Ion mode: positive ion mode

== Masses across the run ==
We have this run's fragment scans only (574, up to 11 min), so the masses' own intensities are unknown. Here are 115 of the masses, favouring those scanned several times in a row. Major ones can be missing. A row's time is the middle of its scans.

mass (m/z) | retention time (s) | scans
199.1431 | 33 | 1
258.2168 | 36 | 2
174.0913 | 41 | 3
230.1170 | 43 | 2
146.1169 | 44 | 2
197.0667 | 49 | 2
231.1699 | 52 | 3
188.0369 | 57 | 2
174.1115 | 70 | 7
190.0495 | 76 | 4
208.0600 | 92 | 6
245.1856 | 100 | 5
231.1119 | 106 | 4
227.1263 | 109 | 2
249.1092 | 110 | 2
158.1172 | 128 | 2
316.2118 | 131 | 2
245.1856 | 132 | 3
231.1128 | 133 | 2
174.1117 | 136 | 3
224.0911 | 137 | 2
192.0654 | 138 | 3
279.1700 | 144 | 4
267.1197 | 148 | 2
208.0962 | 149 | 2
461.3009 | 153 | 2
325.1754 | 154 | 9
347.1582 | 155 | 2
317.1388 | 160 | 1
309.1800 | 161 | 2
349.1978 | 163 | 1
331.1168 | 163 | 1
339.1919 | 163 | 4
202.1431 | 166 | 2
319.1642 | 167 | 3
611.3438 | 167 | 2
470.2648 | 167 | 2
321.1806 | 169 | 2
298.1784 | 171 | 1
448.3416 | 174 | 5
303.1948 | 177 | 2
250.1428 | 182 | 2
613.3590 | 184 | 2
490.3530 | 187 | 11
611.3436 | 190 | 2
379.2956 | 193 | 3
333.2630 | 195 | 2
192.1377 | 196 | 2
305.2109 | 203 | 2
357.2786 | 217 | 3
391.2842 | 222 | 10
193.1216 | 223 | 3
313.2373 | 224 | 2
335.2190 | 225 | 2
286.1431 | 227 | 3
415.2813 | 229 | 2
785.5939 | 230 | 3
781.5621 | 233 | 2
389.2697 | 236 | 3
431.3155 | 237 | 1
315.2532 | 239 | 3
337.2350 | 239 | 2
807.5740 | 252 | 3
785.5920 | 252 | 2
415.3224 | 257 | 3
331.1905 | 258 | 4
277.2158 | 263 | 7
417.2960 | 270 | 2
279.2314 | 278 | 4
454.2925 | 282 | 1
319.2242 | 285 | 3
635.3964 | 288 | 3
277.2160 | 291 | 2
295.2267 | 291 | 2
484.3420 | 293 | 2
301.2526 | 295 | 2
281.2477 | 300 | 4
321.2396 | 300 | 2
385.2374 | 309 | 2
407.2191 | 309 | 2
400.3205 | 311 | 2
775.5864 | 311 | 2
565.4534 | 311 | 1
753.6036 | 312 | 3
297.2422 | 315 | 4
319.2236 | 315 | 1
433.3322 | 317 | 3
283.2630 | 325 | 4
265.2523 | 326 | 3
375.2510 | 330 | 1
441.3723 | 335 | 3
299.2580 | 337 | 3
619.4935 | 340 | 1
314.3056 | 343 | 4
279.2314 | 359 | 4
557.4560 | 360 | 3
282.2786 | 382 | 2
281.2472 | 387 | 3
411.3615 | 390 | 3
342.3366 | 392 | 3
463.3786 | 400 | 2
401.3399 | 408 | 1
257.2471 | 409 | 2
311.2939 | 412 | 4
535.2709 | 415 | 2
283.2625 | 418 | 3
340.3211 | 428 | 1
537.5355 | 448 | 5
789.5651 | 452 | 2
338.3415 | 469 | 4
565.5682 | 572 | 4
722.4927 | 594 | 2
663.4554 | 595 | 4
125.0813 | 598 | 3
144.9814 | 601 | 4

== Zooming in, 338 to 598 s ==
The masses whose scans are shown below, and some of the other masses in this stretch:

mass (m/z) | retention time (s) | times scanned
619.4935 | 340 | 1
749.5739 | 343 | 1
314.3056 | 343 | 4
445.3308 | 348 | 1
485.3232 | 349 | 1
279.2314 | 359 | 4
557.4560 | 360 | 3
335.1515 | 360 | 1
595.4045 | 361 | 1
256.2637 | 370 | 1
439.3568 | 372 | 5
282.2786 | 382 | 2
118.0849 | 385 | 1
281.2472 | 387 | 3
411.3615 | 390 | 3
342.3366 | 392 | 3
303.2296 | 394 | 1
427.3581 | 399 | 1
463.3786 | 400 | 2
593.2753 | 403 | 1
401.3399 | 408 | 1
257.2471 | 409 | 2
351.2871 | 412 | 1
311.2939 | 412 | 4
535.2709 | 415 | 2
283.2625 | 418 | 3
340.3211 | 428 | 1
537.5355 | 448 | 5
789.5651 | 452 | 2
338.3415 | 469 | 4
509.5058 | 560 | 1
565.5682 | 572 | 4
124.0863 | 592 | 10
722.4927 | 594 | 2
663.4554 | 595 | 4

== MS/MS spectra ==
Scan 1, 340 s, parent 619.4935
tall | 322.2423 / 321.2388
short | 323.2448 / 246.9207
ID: Best ion formula, uncertain: C36H68NaO6+.
Annotated peaks: 321.2388 = C18H34NaO3+

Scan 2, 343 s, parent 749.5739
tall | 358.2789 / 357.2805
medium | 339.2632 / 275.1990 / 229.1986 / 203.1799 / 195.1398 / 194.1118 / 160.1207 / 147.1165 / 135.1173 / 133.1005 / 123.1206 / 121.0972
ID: Best ion formula, uncertain: C48H77O6+.
Annotated peaks: 133.1005 = C10H13+; 135.1173 = C10H15+; 147.1165 = C11H15+; 203.1799 = C15H23+; 275.1990 = C18H27O2+; 357.2805 = C24H37O2+

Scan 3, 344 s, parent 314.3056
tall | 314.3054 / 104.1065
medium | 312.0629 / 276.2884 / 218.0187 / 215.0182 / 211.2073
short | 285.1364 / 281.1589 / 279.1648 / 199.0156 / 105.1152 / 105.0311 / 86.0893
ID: Best ion formula, uncertain: C19H40NO2+.

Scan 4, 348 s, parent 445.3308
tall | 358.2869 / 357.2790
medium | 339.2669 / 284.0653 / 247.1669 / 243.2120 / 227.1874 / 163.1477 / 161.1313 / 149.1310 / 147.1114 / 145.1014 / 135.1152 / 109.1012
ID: Best ion formula, uncertain: C28H45O4+.
Annotated peaks: 109.1012 = C8H13+; 145.1014 = C11H13+; 161.1313 = C12H17+; 163.1477 = C12H19+; 243.2120 = C18H27+; 339.2669 = C24H35O+; 357.2790 = C24H37O2+ (loss of C4H8O2); 358.2869 = C24H38O2+•

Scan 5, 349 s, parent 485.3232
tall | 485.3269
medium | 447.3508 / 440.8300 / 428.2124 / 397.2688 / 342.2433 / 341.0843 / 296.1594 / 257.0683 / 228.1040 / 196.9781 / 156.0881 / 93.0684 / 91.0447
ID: Best ion formula, uncertain: C28H46NaO5+. Another ion of the same compound would help confirm this.

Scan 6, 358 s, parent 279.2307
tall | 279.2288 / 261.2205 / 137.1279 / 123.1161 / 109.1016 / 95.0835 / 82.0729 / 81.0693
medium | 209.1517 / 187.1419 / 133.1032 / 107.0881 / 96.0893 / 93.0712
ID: Precursor loses H2O to 261.2205. Fragments with one fitting formula: 123.1161 C9H15+, 109.1016 C8H13+, 81.0693 C6H9+.

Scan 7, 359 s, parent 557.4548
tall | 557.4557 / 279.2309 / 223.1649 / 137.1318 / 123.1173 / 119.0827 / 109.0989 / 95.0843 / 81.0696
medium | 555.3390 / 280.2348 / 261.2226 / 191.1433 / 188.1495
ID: Best ion formula, uncertain: C36H61O4+.
Annotated peaks: 81.0696 = C6H9+; 123.1173 = C9H15+; 137.1318 = C10H17+; 191.1433 = C13H19O+; 261.2226 = C18H29O+; 279.2309 = C18H31O2+; 557.4557 = C36H61O4+ (precursor)

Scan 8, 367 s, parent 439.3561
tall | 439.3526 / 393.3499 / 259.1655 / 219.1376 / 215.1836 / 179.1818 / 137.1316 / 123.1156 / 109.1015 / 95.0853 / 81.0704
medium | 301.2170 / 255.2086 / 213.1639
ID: Precursor loses CH2O2 to 393.3499. Candidate ion formulas, none certain: C30H47O2+, score 0.71; C25H47N2O4+, score 0.09. Assuming C30H47O2+: peaks explained: 393.3499 C29H45+, 301.2170 C20H29O2+, 219.1376 C14H19O2+, 213.1639 C16H21+, 137.1316 C10H17+, 109.1015 C8H13+, 95.0853 C7H11+, 81.0704 C6H9+.

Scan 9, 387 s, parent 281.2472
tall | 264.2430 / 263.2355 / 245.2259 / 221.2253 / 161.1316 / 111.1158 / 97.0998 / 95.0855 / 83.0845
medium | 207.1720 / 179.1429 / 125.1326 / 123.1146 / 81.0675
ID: The ion is C18H33O2+. Likely class: Fatty Acyls.
Annotated peaks: 83.0845 = C6H11+; 95.0855 = C7H11+; 111.1158 = C8H15+; 125.1326 = C9H17+; 179.1429 = C12H19O+; 221.2253 = C16H29+ (loss of C2H4O2); 245.2259 = C18H29+ (loss of 2 H2O); 263.2355 = C18H31O+ (loss of H2O)

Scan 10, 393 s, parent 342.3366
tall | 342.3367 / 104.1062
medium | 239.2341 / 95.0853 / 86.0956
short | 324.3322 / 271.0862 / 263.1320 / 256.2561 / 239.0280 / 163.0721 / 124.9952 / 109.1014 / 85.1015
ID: Likely formula C21H43NO2 ([M+H]+, ion C21H44NO2+). Likely class: Fatty Acyls.
Annotated peaks: 85.1015 = C6H13+; 86.0956 = C5H12N+; 95.0853 = C7H11+; 104.1062 = C5H14NO+; 109.1014 = C8H13+; 342.3367 = C21H44NO2+ (precursor)
Possible structures for C21H43NO2 [M+H]+ (probability): N-[(2R)-1-hydroxy-3-methylbutan-2-yl]hexadecanamide, CCCCCCCCCCCCCCCC(=O)NC(CO)C(C)C 34%; not listed 66%

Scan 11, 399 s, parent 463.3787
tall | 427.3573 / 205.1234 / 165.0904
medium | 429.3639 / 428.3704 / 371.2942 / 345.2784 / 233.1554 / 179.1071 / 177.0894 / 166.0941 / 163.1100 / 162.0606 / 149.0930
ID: The ion is C29H51O4+. Likely class: Prenol lipids.
Annotated peaks: 165.0904 = C10H13O2+; 179.1071 = C11H15O2+; 205.1234 = C13H17O2+; 345.2784 = C23H37O2+; 427.3573 = C29H47O2+ (loss of 2 H2O)

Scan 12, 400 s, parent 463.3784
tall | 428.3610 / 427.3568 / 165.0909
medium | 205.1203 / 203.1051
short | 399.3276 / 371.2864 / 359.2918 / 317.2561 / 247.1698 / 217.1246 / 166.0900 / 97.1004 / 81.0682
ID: Tentatively Cc1c(C)c2c(c(C)c1O)CCC(C)(CCCC(C)CCCC(C)(O)CCCC(C)(C)O)O2 or a related isomer (C29H50O4, [M+H]+). Likely class: Prenol lipids.
Annotated peaks: 97.1004 = C7H13+; 165.0909 = C10H13O2+; 203.1051 = C13H15O2+; 247.1698 = C16H23O2+; 359.2918 = C24H39O2+; 399.3276 = C27H43O2+; 427.3568 = C29H47O2+ (loss of 2 H2O)
Possible structures for C29H50O4 [M+H]+ (probability): Cc1c(C)c2c(c(C)c1O)CCC(C)(CCCC(C)CCCC(C)(O)CCCC(C)(C)O)O2 37%; CC1=C(C)C(=O)C(CCC(C)(O)CCCC(C)CCCC(C)CCCC(C)(C)O)=C(C)C1=O 10%; Cc1c(C)c2c(c(C)c1O)CCC(C)(CCCC(C)CC(O)CC(C)CCCC(C)(C)O)O2 9%; Cc1c(C)c2c(c(C)c1O)CC(O)C(C)(CCCC(C)CCCC(C)CCCC(C)CO)O2 (in silico) 4%; not listed 40%

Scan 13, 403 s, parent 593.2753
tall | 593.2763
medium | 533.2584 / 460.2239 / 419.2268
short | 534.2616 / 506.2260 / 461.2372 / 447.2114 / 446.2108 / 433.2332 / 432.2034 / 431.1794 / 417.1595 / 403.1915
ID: Best ion formula, uncertain: C35H37N4O5+. This scan alone may not settle the call.
Annotated peaks: 417.1595 = C28H21N2O2+; 432.2034 = C26H28N2O4+•; 433.2332 = C26H31N3O3+•; 446.2108 = C31H28NO2+; 461.2372 = C32H31NO2+•; 593.2763 = C35H37N4O5+ (precursor)

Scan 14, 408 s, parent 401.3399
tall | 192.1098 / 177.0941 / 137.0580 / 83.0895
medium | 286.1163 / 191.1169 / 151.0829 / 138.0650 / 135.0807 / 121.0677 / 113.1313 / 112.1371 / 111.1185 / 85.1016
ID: The ion is C27H45O2+. This scan alone may not settle the call. Much of the strong signal is not assigned to this ion.

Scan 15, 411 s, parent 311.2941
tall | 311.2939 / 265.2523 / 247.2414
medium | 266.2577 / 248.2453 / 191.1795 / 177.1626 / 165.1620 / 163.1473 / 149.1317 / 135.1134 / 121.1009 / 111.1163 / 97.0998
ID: Likely formula C20H38O2 ([M+H]+, ion C20H39O2+). Likely class: Fatty Acyls.
Annotated peaks: 111.1163 = C8H15+; 121.1009 = C9H13+; 149.1317 = C11H17+; 163.1473 = C12H19+; 247.2414 = C18H31+; 265.2523 = C18H33O+ (loss of C2H6O); 311.2939 = C20H39O2+ (precursor)

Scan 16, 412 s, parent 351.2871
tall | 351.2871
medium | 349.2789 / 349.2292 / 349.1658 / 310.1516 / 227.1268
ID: The ion is C20H40NaO3+. Another ion of the same compound would help confirm this.

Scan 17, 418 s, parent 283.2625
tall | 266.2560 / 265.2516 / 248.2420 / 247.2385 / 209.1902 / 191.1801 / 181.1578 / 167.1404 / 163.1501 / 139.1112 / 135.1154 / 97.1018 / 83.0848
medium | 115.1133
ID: The ion is C18H35O2+.

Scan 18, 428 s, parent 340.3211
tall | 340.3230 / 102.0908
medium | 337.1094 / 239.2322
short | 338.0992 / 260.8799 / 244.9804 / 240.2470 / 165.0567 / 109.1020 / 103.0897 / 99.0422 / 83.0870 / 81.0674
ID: Likely formula C21H41NO2 ([M+H]+, ion C21H42NO2+).

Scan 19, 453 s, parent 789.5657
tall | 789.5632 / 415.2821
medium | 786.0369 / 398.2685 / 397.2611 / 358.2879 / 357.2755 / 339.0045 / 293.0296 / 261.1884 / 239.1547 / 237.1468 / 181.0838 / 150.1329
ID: Best ion formula, uncertain: C48H78NaO7+. This scan alone may not settle the call.

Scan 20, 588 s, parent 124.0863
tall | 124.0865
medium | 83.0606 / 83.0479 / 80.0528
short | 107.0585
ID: The ion is C6H10N3+.
Annotated peaks: 83.0606 = C4H7N2+ (loss of C2H3N); 124.0865 = C6H10N3+ (precursor)

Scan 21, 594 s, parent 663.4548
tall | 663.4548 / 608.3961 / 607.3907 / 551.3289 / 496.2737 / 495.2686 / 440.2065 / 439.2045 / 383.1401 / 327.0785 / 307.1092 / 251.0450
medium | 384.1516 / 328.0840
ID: Formula C42H63O4P, ion [M+H]+. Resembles Tris(2,4-di-tert-butylphenyl)phosphate (O(c1ccc(C(C)(C)C)cc1C(C)(C)C)P(=O)(Oc1ccc(C(C)(C)C)cc1C(C)(C)C)Oc1ccc(C(C)(C)C)cc1C(C)(C)C) but not peak for peak; possibly an isomer. (Organic phosphoric acids and derivatives).
Annotated peaks: 383.1401 = C22H24O4P+; 439.2045 = C26H32O4P+; 495.2686 = C30H40O4P+; 551.3289 = C34H48O4P+; 607.3907 = C38H56O4P+ (loss of C4H8); 663.4548 = C42H64O4P+ (precursor)

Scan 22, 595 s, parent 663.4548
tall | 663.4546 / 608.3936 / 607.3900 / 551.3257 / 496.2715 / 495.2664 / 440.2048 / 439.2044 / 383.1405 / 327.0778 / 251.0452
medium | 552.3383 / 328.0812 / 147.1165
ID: Putatively Tris(2,4-di-tert-butylphenyl)phosphate (C42H63O4P, [M+H]+): CC(C)(C)c1ccc(OP(=O)(Oc2ccc(C(C)(C)C)cc2C(C)(C)C)Oc2ccc(C(C)(C)C)cc2C(C)(C)C)c(C(C)(C)C)c1 Stereochemistry is not determined. (Organic phosphoric acids and derivatives).
Annotated peaks: 383.1405 = C22H24O4P+; 439.2044 = C26H32O4P+; 495.2664 = C30H40O4P+; 551.3257 = C34H48O4P+; 552.3383 = C34H49O4P+•; 607.3900 = C38H56O4P+ (loss of C4H8); 663.4546 = C42H64O4P+ (precursor)

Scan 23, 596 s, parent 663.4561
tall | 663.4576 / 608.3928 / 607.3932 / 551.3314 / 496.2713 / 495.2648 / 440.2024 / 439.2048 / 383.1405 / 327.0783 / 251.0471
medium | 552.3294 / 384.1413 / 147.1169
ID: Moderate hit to Tris(2,4-di-tert-butylphenyl)phosphate, CC(C)(C)c1ccc(OP(=O)(Oc2ccc(C(C)(C)C)cc2C(C)(C)C)Oc2ccc(C(C)(C)C)cc2C(C)(C)C)c(C(C)(C)C)c1; C42H63O4P as [M+H]+. The formula is firmer than the structure. (Organic acids and derivatives > Organic phosphoric acids and derivatives).
Annotated peaks: 383.1405 = C22H24O4P+; 439.2048 = C26H32O4P+; 495.2648 = C30H40O4P+; 496.2713 = C30H41O4P+•; 551.3314 = C34H48O4P+; 607.3932 = C38H56O4P+ (loss of C4H8); 663.4576 = C42H64O4P+ (precursor)

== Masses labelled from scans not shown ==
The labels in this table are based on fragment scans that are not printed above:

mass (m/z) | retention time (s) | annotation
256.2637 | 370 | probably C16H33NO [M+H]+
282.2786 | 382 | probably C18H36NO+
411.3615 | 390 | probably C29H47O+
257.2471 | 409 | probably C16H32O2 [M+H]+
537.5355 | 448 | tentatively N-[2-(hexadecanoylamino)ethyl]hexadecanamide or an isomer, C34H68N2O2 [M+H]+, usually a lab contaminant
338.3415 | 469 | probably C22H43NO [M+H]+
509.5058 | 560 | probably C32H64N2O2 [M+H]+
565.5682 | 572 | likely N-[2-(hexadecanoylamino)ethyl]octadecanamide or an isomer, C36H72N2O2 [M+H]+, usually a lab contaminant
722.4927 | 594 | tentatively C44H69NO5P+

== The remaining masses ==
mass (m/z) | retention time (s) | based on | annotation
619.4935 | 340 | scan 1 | tentatively C36H68NaO6+
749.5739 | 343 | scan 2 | tentatively C48H77O6+
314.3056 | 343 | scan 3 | tentatively C19H40NO2+
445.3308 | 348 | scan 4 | tentatively C28H45O4+
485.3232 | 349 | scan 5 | tentatively C28H46NaO5+
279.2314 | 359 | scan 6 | unlabelled
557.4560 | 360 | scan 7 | tentatively C36H61O4+
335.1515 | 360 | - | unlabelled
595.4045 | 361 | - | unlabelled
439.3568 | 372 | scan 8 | unlabelled
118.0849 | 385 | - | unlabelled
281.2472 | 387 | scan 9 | C18H33O2+
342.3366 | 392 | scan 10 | probably C21H43NO2 [M+H]+
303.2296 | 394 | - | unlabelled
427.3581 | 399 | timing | probably [M+H-2H2O]+ of the molecule that gives 463.3786 (C29H50O4)
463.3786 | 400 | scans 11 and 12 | tentatively Cc1c(C)c2c(c(C)c1O)CCC(C)(CCCC(C)CCCC(C)(O)CCCC(C)(C)O)O2 or an isomer, C29H50O4 [M+H]+
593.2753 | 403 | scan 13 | tentatively C35H37N4O5+
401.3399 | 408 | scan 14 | probably C27H45O2+ (the spectrum may be mixed)
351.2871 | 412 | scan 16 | probably C20H40NaO3+
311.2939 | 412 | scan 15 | probably C20H38O2 [M+H]+
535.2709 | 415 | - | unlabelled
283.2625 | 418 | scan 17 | probably C18H35O2+
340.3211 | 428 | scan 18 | probably C21H41NO2 [M+H]+
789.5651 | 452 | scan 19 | tentatively C48H78NaO7+
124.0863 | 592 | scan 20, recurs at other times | C6H10N3+ (perhaps background, or a peak's tail)
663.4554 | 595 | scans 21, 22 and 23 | putatively Tris(2,4-di-tert-butylphenyl)phosphate, C42H63O4P [M+H]+, usually a lab contaminant

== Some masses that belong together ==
- At 400 s, 2 masses probably come from one molecule, tentatively Cc1c(C)c2c(c(C)c1O)CCC(C)(CCCC(C)CCCC(C)(O)CCCC(C)(C)O)O2 or an isomer (C29H50O4): 463.3786 [M+H]+ and 427.3581 [M+H-2H2O]+.